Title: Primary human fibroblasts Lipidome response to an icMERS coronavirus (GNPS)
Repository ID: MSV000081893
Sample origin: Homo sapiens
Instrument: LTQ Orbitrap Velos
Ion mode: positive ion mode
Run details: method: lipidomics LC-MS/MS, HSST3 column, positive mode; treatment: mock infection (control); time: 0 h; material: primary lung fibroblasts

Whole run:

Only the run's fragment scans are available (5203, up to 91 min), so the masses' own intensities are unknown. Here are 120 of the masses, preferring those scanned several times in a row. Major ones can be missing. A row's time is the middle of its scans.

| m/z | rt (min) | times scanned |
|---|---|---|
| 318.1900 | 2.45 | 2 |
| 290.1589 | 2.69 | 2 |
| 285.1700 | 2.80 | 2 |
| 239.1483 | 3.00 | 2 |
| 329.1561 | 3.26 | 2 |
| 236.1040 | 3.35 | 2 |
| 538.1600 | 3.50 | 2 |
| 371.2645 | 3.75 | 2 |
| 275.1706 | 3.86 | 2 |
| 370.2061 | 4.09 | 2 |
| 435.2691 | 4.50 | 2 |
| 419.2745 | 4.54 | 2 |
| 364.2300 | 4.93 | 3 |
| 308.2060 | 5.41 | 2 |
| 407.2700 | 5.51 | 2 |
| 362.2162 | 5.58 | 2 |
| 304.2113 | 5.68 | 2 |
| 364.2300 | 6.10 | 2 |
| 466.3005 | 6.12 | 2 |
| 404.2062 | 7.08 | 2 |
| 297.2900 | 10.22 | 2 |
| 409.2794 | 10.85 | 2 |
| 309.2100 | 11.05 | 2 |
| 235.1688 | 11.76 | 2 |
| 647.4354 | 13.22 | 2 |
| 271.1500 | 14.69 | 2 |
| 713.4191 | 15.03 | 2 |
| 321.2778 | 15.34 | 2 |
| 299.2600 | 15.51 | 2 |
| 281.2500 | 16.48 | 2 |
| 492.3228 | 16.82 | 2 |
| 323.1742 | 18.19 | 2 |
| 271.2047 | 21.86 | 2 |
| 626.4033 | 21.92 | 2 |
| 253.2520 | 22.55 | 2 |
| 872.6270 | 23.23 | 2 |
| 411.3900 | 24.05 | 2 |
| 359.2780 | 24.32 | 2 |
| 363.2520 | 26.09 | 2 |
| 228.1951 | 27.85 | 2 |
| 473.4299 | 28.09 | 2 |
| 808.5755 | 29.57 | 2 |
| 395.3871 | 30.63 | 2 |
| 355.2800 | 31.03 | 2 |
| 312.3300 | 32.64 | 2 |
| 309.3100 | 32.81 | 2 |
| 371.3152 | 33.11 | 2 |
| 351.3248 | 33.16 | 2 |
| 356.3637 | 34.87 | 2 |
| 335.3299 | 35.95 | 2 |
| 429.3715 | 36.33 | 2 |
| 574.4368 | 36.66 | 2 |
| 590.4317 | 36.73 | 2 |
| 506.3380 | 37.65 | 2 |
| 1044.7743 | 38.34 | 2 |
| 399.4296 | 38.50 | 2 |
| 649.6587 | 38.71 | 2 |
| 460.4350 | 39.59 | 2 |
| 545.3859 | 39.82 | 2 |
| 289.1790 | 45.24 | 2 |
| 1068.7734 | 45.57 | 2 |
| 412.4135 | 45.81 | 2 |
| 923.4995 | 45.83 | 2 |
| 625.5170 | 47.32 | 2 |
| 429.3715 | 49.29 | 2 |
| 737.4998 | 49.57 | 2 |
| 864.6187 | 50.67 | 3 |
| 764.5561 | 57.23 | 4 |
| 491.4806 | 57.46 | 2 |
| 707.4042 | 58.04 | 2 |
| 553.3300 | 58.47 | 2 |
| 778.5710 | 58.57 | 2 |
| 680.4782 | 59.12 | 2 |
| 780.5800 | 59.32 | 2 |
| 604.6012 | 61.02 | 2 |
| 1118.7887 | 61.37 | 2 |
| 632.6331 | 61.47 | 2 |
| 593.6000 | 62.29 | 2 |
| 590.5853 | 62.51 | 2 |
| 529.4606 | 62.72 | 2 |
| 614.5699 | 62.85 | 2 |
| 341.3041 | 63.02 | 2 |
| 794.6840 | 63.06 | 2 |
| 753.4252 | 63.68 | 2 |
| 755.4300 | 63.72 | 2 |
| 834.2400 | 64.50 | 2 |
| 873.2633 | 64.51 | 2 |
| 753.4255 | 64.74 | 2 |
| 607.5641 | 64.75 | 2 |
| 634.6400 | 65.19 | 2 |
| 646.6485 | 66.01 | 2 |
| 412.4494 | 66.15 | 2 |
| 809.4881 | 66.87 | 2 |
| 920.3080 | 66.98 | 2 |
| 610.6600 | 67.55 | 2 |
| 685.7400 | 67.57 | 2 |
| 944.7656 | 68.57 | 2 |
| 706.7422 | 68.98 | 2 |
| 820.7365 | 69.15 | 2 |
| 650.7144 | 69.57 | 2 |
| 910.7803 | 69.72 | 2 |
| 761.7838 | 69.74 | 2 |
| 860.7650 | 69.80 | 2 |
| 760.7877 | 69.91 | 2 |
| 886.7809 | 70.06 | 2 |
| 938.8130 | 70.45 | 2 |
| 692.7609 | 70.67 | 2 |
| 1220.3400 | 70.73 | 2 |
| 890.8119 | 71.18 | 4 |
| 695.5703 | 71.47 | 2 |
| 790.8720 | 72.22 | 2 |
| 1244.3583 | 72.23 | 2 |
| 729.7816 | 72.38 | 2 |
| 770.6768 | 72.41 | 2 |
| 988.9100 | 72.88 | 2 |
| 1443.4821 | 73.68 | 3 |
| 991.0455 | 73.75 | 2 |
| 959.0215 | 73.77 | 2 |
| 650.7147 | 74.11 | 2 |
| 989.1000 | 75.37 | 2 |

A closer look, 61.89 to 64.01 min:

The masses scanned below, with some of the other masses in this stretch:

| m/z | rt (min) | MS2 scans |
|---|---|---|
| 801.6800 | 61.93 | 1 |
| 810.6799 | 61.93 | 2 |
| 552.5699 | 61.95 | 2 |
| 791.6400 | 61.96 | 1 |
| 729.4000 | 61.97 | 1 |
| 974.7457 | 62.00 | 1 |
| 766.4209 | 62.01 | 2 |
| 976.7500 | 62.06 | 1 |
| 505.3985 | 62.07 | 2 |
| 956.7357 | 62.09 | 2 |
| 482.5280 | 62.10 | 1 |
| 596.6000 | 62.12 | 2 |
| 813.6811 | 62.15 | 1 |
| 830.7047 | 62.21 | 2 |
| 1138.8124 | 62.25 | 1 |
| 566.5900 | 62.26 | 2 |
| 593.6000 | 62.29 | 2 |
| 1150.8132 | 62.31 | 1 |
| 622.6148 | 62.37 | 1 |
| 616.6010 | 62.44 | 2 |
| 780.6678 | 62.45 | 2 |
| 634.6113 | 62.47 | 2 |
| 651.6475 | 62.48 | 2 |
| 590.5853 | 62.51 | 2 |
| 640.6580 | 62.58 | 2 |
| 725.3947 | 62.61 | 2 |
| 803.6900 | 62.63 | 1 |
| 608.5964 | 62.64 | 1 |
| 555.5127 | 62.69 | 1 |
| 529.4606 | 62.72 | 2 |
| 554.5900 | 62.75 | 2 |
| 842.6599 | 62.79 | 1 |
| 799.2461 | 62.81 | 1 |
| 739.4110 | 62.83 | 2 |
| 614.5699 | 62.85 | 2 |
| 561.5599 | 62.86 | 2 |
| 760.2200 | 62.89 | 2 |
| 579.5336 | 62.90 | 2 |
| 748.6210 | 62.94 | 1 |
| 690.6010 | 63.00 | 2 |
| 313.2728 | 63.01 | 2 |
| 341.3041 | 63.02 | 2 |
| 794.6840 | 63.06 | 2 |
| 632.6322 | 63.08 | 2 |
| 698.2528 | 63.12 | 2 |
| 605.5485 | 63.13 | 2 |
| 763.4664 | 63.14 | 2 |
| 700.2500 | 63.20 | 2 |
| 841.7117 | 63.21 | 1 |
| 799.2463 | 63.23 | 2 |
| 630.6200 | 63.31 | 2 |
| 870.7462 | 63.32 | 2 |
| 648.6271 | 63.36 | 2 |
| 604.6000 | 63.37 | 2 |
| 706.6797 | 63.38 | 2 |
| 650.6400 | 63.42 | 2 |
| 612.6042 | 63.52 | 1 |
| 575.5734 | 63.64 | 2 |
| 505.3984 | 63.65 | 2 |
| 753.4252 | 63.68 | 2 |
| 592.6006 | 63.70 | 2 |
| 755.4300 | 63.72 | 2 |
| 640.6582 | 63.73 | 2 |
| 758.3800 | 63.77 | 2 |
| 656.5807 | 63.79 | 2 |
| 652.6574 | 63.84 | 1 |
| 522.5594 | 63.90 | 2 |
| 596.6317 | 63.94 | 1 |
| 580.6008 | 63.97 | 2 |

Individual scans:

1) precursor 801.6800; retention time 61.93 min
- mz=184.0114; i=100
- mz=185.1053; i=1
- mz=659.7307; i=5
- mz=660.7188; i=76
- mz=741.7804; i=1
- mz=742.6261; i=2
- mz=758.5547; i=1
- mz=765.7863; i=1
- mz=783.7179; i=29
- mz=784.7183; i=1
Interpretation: Best ion formula, uncertain: C46H94N2O6P+.

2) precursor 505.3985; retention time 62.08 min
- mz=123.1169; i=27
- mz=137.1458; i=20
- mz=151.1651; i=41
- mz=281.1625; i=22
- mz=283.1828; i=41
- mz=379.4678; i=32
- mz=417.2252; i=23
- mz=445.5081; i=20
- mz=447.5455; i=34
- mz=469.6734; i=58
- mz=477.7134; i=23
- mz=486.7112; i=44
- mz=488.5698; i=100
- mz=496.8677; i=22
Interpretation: Small ions: 123.1169 C9H15+.

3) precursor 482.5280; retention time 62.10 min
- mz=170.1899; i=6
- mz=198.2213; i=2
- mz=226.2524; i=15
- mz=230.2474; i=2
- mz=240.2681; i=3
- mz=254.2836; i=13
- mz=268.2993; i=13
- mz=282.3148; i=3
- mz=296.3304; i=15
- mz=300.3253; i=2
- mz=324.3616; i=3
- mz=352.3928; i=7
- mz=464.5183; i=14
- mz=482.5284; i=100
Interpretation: Ion C32H68NO+, likely [M+H]+ of C32H67NO; structure open.
Possible structures for C32H67NO [M+H]+ (probability): CCCCCCCCCCCCCCCCCC[NH+]([O-])CCCCCCCCCCCCCC (in silico): 7%; N,N-dihexadecylhydroxylamine, CCCCCCCCCCCCCCCCN(O)CCCCCCCCCCCCCCCC: 6%; not listed: 87%
Assigned peaks: 482.5284 = precursor; 464.5183 = C32H66N+ (H2O lost); 352.3928 = C24H50N+; 324.3616 = C22H46N+; 300.3253 = C19H42NO+; 296.3304 = C20H42N+; 282.3148 = C19H40N+; 268.2993 = C18H38N+; 254.2836 = C17H36N+; 240.2681 = C16H34N+; 230.2474 = C14H32NO+; 226.2524 = C15H32N+; 198.2213 = C13H28N+; 170.1899 = C11H24N+

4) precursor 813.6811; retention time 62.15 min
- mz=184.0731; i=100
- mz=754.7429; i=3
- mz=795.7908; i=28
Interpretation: [M+H]+ of SM 42:2;O2, C47H93N2O6P.
Assigned peaks: 184.0731 = C5H15NO4P+

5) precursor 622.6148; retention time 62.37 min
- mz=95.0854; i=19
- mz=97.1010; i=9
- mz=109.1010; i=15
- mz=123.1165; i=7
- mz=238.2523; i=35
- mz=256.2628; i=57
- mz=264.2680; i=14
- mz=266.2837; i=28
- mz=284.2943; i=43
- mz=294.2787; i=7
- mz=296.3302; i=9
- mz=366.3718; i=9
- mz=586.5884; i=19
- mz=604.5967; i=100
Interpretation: The ion is C40H80NO3+.
Assigned peaks: 586.5884 = C40H76NO+ (2 H2O lost); 366.3718 = C24H48NO+; 296.3302 = C20H42N+; 294.2787 = C19H36NO+; 284.2943 = C18H38NO+; 266.2837 = C18H36N+; 264.2680 = C18H34N+; 256.2628 = C16H34NO+; 238.2523 = C16H32N+; 123.1165 = C9H15+; 109.1010 = C8H13+; 97.1010 = C7H13+; 95.0854 = C7H11+

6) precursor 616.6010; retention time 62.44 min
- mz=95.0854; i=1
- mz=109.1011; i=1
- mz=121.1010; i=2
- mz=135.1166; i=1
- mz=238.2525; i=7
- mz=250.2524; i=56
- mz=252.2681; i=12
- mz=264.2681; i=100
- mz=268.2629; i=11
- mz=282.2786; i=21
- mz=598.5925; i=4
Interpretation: Fragments are those of a ceramide. Mass fits Cer 41:2;O2, C41H79NO3, as [M+H-H2O]+.
Assigned peaks: 282.2786 = C18H36NO+; 268.2629 = C17H34NO+; 264.2681 = C18H34N+; 252.2681 = C17H34N+; 250.2524 = C17H32N+; 238.2525 = C16H32N+

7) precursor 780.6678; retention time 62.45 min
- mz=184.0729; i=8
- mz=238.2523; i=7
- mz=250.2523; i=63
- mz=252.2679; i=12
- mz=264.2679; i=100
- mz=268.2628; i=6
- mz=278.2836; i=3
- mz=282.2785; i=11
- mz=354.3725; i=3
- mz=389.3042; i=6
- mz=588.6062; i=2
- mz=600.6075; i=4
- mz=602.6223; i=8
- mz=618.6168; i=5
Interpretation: Ion C47H90NO7+, likely [M+H-H2O]+ of C47H91NO8; structure open.
Assigned peaks: 618.6168 = C41H80NO2+; 602.6223 = C41H80NO+; 600.6075 = C41H78NO+; 389.3042 = C25H41O3+; 282.2785 = C18H36NO+; 268.2628 = C17H34NO+; 264.2679 = C18H34N+; 252.2679 = C17H34N+; 250.2523 = C17H32N+; 238.2523 = C16H32N+

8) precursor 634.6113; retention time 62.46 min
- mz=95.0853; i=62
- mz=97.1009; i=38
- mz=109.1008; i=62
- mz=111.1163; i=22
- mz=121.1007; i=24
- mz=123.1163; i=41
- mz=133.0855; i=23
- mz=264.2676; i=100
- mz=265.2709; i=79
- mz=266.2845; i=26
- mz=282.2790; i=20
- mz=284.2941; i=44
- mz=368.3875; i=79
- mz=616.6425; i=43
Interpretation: Appears at about the same time as scan 6, and together they fit one molecule, C41H79NO3, as [M+H-H2O]+ there and [M+H]+ here. Lipid: Cer 18:1;O2/23:1 (C41H79NO3, [M+H]+).
Assigned peaks: 368.3875 = C24H50NO+; 284.2941 = C18H38NO+; 282.2790 = C18H36NO+; 266.2845 = C18H36N+; 264.2676 = C18H34N+; 123.1163 = C9H15+; 121.1007 = C9H13+; 111.1163 = C8H15+; 109.1008 = C8H13+; 97.1009 = C7H13+; 95.0853 = C7H11+

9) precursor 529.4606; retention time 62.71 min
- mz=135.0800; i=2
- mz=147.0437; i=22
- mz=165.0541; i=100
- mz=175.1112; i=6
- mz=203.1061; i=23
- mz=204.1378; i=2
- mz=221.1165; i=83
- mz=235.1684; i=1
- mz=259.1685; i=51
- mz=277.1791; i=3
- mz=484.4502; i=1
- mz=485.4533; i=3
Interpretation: Ion C35H61O3+, likely [M+H]+ of C35H60O3; structure open.
Possible structures for C35H60O3 [M+H]+ (probability): CCCCCCCCCCCCCCCCCCOC(=O)C=Cc1cc(C(C)(C)C)c(O)c(C(C)(C)C)c1: 53%; not listed: 47%
Assigned peaks: 259.1685 = C17H23O2+; 221.1165 = C13H17O3+; 203.1061 = C13H15O2+; 175.1112 = C12H15O+; 165.0541 = C9H9O3+; 147.0437 = C9H7O2+

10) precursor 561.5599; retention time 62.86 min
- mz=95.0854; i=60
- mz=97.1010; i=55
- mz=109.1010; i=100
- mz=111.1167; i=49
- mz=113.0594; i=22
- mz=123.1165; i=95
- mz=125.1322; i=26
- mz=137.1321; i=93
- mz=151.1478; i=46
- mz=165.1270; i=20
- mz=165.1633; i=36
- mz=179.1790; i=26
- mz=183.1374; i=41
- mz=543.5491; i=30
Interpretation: Best ion formula, uncertain: C38H73O2+.
Assigned peaks: 543.5491 = C38H71O+ (H2O lost); 183.1374 = C11H19O2+; 179.1790 = C13H23+; 165.1633 = C12H21+; 165.1270 = C11H17O+; 151.1478 = C11H19+; 137.1321 = C10H17+; 125.1322 = C9H17+; 123.1165 = C9H15+; 113.0594 = C6H9O2+; 111.1167 = C8H15+; 109.1010 = C8H13+; 97.1010 = C7H13+; 95.0854 = C7H11+

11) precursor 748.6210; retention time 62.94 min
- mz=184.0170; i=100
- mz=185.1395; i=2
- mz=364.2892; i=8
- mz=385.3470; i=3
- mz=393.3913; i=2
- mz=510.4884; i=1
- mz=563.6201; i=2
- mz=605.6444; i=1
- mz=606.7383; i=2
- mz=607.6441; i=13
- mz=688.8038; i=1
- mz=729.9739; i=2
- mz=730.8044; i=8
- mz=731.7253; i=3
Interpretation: Best ion formula, uncertain: C42H87NO7P+. A better scan would help confirm this.

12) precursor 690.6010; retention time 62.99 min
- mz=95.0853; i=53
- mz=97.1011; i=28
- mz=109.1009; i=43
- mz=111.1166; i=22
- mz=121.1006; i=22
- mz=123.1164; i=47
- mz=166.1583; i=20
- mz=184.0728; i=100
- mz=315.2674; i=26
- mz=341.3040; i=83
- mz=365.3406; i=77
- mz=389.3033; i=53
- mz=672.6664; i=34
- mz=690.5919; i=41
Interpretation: Level 4: C43H80NO5+.
Assigned peaks: 389.3033 = C25H41O3+; 365.3406 = C24H45O2+; 341.3040 = C21H41O3+; 315.2674 = C22H35O+; 166.1583 = C11H20N+; 123.1164 = C9H15+; 121.1006 = C9H13+; 111.1166 = C8H15+; 109.1009 = C8H13+; 97.1011 = C7H13+; 95.0853 = C7H11+

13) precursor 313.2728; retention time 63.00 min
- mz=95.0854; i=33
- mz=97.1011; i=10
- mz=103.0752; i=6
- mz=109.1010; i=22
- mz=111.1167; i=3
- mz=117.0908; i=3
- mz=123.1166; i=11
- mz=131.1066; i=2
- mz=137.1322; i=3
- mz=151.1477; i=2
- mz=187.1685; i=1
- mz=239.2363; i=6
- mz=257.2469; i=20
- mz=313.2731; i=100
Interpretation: The ion is C19H37O3+.
Assigned peaks: 313.2731 = precursor; 257.2469 = C16H33O2+ (C3H4O lost); 239.2363 = C16H31O+ (C3H6O2 lost); 187.1685 = C11H23O2+; 151.1477 = C11H19+; 137.1322 = C10H17+; 131.1066 = C7H15O2+; 123.1166 = C9H15+; 117.0908 = C6H13O2+; 111.1167 = C8H15+; 109.1010 = C8H13+; 103.0752 = C5H11O2+; 97.1011 = C7H13+; 95.0854 = C7H11+

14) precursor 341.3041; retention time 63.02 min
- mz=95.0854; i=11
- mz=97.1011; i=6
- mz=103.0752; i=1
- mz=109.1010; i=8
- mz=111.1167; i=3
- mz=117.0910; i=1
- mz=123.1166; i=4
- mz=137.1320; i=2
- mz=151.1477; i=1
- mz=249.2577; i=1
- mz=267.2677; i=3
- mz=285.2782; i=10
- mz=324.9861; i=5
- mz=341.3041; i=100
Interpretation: The ion is C21H41O3+.
Assigned peaks: 341.3041 = precursor; 285.2782 = C18H37O2+ (C3H4O lost); 267.2677 = C18H35O+ (C3H6O2 lost); 249.2577 = C18H33+ (C3H8O3 lost); 151.1477 = C11H19+; 137.1320 = C10H17+; 123.1166 = C9H15+; 117.0910 = C6H13O2+; 111.1167 = C8H15+; 109.1010 = C8H13+; 103.0752 = C5H11O2+; 97.1011 = C7H13+; 95.0854 = C7H11+

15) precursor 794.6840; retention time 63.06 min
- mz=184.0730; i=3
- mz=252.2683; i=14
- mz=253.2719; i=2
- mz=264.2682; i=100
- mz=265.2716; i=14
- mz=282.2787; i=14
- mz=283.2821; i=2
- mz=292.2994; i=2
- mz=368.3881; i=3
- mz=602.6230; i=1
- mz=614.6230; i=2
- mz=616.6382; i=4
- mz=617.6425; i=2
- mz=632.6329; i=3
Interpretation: Ion C48H92NO7+, likely [M+H-H2O]+ of C48H93NO8; structure open.
Assigned peaks: 616.6382 = C42H82NO+; 282.2787 = C18H36NO+; 264.2682 = C18H34N+; 252.2683 = C17H34N+

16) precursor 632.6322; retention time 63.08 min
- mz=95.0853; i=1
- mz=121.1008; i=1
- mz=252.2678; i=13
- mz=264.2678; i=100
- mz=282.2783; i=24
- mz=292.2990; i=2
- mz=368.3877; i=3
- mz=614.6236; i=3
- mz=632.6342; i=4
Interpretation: Fragments are those of a ceramide. Mass fits Cer 18:1;O2/24:0, C42H83NO3, as [M+H-H2O]+.
Assigned peaks: 632.6342 = precursor; 282.2783 = C18H36NO+; 264.2678 = C18H34N+; 252.2678 = C17H34N+

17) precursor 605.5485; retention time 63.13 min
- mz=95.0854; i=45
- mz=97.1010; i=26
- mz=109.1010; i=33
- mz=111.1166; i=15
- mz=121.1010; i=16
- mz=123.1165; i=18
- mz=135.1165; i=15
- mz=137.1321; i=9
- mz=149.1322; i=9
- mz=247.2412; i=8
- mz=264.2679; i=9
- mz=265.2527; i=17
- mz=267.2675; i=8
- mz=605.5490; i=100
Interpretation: The ion is C39H73O4+.
Assigned peaks: 605.5490 = precursor; 267.2675 = C18H35O+; 265.2527 = C18H33O+; 247.2412 = C18H31+; 149.1322 = C11H17+; 137.1321 = C10H17+; 135.1165 = C10H15+; 123.1165 = C9H15+; 121.1010 = C9H13+; 111.1166 = C8H15+; 109.1010 = C8H13+; 97.1010 = C7H13+; 95.0854 = C7H11+

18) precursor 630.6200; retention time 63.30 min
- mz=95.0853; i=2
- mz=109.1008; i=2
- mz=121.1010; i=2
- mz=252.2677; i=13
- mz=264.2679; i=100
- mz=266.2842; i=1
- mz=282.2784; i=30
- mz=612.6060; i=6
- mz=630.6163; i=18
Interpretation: Ion C42H80NO2+, likely [M+H-H2O]+ of C42H81NO3; structure open.
Assigned peaks: 630.6163 = precursor; 612.6060 = C42H78NO+ (H2O lost); 282.2784 = C18H36NO+; 264.2679 = C18H34N+; 252.2677 = C17H34N+

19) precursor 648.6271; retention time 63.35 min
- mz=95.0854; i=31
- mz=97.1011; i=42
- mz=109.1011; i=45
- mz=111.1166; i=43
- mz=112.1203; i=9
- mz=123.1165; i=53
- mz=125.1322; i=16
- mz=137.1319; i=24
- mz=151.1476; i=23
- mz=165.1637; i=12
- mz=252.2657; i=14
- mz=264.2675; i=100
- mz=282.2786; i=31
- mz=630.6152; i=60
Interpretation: Lipid: Cer 18:1;O2/24:1 (C42H81NO3, [M+H]+).
Assigned peaks: 630.6152 = C42H80NO2+ (H2O lost); 282.2786 = C18H36NO+; 264.2675 = C18H34N+; 165.1637 = C12H21+; 151.1476 = C11H19+; 137.1319 = C10H17+; 125.1322 = C9H17+; 123.1165 = C9H15+; 111.1166 = C8H15+; 109.1011 = C8H13+; 97.1011 = C7H13+; 95.0854 = C7H11+

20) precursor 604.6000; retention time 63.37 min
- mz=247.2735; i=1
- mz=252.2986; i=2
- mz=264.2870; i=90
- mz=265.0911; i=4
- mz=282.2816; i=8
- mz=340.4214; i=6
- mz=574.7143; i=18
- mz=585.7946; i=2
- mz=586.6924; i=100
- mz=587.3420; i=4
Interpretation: The ion is C40H78NO2+. A better scan would help confirm this. Some main peaks are unassigned, so the spectrum may be mixed.

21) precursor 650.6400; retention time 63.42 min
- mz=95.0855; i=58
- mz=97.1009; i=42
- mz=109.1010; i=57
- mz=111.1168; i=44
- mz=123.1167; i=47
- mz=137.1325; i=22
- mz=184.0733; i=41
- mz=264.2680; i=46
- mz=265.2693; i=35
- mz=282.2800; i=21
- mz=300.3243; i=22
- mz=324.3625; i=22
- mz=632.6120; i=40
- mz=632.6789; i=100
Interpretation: [M+H]+ of Cer 18:1;O2/24:0, C42H83NO3 (rule-based lipid annotation).
Assigned peaks: 324.3625 = C22H46N+; 300.3243 = C19H42NO+; 282.2800 = C18H36NO+; 264.2680 = C18H34N+; 137.1325 = C10H17+; 123.1167 = C9H15+; 111.1168 = C8H15+; 109.1010 = C8H13+; 97.1009 = C7H13+; 95.0855 = C7H11+

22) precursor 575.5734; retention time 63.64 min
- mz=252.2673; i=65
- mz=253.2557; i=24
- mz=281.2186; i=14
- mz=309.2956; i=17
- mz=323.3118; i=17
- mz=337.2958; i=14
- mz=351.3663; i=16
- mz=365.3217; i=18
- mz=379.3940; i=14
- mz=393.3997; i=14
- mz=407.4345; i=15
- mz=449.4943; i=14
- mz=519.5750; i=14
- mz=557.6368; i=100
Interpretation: The ion is C39H75O2+. This ion alone may not settle the call. Some main peaks are unassigned, so the spectrum may be mixed.

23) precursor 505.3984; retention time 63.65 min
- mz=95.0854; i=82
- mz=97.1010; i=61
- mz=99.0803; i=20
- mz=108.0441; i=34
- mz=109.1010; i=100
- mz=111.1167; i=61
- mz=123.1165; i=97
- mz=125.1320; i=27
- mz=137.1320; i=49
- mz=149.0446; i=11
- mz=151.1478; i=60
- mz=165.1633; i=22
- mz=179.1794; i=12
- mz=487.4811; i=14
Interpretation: Candidate ion formulas, none certain: C30H53N2O4+, score 0.74. The first would be C30H52N2O4 as [M+H]+. Under C30H53N2O4+: fragments: 179.1794 C13H23+, 165.1633 C12H21+, 151.1478 C11H19+, 137.1320 C10H17+, 125.1320 C9H17+, 123.1165 C9H15+, 111.1167 C8H15+, 109.1010 C8H13+, 108.0441 C6H6NO+, 99.0803 C6H11O+, 97.1010 C7H13+, 95.0854 C7H11+.

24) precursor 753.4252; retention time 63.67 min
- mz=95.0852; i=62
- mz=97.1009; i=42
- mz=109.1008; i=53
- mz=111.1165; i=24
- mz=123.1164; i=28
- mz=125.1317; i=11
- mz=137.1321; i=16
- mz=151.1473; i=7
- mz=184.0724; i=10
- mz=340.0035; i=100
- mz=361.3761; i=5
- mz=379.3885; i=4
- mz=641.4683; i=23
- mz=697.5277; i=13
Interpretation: Small ions: 151.1473 C11H19+, 137.1321 C10H17+, 125.1317 C9H17+, 123.1164 C9H15+, 111.1165 C8H15+, 109.1008 C8H13+, 97.1009 C7H13+, 95.0852 C7H11+.

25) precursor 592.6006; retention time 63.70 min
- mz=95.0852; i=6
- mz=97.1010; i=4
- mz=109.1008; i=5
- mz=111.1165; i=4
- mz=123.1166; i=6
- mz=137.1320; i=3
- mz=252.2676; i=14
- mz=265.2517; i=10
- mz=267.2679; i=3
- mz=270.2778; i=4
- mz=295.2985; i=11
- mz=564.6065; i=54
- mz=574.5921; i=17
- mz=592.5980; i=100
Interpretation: The ion is C39H78NO2+.
Assigned peaks: 592.5980 = precursor; 574.5921 = C39H76NO+ (H2O lost); 564.6065 = C38H78NO+ (CO lost); 295.2985 = C20H39O+; 270.2778 = C17H36NO+; 267.2679 = C18H35O+; 265.2517 = C18H33O+; 252.2676 = C17H34N+; 137.1320 = C10H17+; 123.1166 = C9H15+; 111.1165 = C8H15+; 109.1008 = C8H13+; 97.1010 = C7H13+; 95.0852 = C7H11+

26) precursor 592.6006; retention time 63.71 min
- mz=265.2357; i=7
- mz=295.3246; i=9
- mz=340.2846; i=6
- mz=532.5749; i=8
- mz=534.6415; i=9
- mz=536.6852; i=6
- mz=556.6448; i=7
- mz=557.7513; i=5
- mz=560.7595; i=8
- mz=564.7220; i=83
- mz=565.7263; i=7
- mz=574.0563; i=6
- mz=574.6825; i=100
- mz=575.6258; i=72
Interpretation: The ion is C39H78NO2+. A better scan would help confirm this. Some main peaks are unassigned, so the spectrum may be mixed.

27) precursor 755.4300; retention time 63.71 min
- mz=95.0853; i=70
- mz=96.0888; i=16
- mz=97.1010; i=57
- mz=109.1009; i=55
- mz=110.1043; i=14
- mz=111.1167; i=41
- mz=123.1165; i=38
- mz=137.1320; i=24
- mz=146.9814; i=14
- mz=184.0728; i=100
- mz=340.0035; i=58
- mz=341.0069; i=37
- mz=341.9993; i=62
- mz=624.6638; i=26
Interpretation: Small ions: 137.1320 C10H17+, 123.1165 C9H15+, 111.1167 C8H15+, 109.1009 C8H13+, 97.1010 C7H13+, 95.0853 C7H11+.

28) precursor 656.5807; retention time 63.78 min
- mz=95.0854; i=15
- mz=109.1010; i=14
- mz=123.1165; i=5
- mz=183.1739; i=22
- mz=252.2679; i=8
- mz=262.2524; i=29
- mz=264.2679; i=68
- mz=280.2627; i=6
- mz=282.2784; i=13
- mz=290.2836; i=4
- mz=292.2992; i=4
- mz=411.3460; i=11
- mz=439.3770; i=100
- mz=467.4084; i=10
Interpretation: The ion is C39H78NO6+.
Assigned peaks: 467.4084 = C29H55O4+; 439.3770 = C27H51O4+; 411.3460 = C25H47O4+; 290.2836 = C20H36N+; 282.2784 = C18H36NO+; 280.2627 = C18H34NO+; 264.2679 = C18H34N+; 262.2524 = C18H32N+; 252.2679 = C17H34N+; 183.1739 = C12H23O+; 123.1165 = C9H15+; 109.1010 = C8H13+; 95.0854 = C7H11+

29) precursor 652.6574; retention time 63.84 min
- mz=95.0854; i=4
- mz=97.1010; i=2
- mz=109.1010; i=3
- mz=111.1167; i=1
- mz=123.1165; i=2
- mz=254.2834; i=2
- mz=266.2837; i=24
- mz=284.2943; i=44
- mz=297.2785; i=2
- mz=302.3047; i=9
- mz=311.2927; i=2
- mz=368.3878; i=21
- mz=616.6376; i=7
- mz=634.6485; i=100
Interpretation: [M+H]+ of Cer 42:0;O2, C42H85NO3; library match, given at the level the spectrum supports. Only the total of carbons and double bonds is known.
Assigned peaks: 634.6485 = C42H84NO2+ (H2O lost); 616.6376 = C42H82NO+ (2 H2O lost); 368.3878 = C24H50NO+; 302.3047 = C18H40NO2+; 284.2943 = C18H38NO+; 266.2837 = C18H36N+; 254.2834 = C17H36N+; 123.1165 = C9H15+; 111.1167 = C8H15+; 109.1010 = C8H13+; 97.1010 = C7H13+; 95.0854 = C7H11+

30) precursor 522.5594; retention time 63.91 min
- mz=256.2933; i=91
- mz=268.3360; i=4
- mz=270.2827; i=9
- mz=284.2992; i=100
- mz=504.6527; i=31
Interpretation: Best ion formula, uncertain: C35H72NO+.

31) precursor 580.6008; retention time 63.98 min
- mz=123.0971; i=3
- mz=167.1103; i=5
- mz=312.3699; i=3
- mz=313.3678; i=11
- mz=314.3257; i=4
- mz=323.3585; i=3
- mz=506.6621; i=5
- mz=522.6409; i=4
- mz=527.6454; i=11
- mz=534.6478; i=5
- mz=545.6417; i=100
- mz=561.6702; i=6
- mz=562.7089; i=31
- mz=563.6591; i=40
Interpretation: Best ion formula, uncertain: C38H78NO2+. A better scan would help confirm this. Some main peaks are unassigned, so the spectrum may be mixed.

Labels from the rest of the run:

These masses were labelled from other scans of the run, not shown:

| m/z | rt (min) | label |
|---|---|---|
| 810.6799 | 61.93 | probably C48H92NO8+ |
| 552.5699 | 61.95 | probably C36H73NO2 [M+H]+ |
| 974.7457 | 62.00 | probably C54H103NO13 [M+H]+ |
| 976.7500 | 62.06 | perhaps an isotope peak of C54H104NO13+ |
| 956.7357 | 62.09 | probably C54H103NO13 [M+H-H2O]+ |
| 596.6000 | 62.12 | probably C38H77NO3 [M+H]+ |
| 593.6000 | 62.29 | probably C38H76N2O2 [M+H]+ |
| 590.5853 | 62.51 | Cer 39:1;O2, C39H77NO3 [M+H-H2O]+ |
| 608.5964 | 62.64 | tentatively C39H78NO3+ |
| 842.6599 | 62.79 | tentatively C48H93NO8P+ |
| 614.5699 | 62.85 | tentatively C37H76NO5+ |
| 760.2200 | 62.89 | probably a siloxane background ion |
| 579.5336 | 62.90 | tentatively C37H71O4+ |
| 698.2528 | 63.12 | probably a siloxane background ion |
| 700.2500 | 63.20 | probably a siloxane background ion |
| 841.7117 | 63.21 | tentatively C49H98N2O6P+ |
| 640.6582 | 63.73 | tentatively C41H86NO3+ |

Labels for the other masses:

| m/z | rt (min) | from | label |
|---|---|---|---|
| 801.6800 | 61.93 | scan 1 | tentatively C46H94N2O6P+ |
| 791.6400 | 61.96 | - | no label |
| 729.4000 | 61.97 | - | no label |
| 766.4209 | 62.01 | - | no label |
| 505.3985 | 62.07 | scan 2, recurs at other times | no label (perhaps background, or a peak's tail) |
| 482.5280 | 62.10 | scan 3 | probably C32H67NO [M+H]+ |
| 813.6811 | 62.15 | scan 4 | SM 42:2;O2, C47H93N2O6P [M+H]+ |
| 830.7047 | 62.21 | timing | probably [M+NH4]+ of the molecule that gives 813.6811 (SM 42:2;O2) |
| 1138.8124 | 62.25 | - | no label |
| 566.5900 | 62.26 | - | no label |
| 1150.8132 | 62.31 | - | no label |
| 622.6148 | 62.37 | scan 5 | C40H80NO3+ |
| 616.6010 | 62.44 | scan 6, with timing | probably [M+H-H2O]+ of the molecule that gives 634.6113 (Cer 18:1;O2/23:1) |
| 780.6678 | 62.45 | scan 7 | probably C47H91NO8 [M+H-H2O]+ |
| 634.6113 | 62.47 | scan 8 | Cer 18:1;O2/23:1, C41H79NO3 [M+H]+ |
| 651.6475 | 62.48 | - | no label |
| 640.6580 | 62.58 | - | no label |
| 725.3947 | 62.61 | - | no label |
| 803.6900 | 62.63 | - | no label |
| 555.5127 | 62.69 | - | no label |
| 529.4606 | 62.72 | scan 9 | probably C35H60O3 [M+H]+ |
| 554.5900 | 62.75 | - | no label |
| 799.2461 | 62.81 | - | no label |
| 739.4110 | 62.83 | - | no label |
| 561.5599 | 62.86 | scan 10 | tentatively C38H73O2+ |
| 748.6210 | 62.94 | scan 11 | tentatively C42H87NO7P+ |
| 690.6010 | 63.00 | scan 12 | C43H80NO5+ |
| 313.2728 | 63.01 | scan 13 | C19H37O3+ |
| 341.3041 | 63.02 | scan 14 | C21H41O3+ |
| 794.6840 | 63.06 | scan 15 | probably C48H93NO8 [M+H-H2O]+ |
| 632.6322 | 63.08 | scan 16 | Cer 18:1;O2/24:0, C42H83NO3 [M+H-H2O]+ |
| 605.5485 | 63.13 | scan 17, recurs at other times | C39H73O4+ (perhaps background, or a peak's tail) |
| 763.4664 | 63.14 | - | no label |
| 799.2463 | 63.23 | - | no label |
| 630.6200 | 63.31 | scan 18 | probably C42H81NO3 [M+H-H2O]+ |
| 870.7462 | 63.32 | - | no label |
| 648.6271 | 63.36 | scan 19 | Cer 18:1;O2/24:1, C42H81NO3 [M+H]+ |
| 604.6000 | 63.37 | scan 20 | probably C40H78NO2+ (the spectrum may be mixed) |
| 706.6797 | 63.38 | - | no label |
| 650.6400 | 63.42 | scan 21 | Cer 18:1;O2/24:0, C42H83NO3 [M+H]+ |
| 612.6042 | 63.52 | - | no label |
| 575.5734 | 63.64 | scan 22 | probably C39H75O2+ (the spectrum may be mixed) |
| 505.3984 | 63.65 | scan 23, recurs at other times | no label (perhaps background, or a peak's tail) |
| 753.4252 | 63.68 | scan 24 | no label |
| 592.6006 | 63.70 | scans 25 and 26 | C39H78NO2+ |
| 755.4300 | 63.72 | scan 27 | no label |
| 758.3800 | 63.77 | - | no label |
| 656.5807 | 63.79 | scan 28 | C39H78NO6+ |
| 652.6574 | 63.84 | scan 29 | putatively Cer 42:0;O2, C42H85NO3 [M+H]+ |
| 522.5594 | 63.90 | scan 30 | tentatively C35H72NO+ |
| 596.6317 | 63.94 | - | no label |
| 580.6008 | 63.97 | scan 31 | tentatively C38H78NO2+ (the spectrum may be mixed) |

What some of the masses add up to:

- At 62.15 min, 2 masses probably come from one molecule, SM 42:2;O2 (C47H93N2O6P): 813.6811 [M+H]+ and 830.7047 [M+NH4]+.
- At 62.47 min, 2 masses probably come from one molecule, Cer 18:1;O2/23:1 (C41H79NO3): 634.6113 [M+H]+ and 616.6010 [M+H-H2O]+.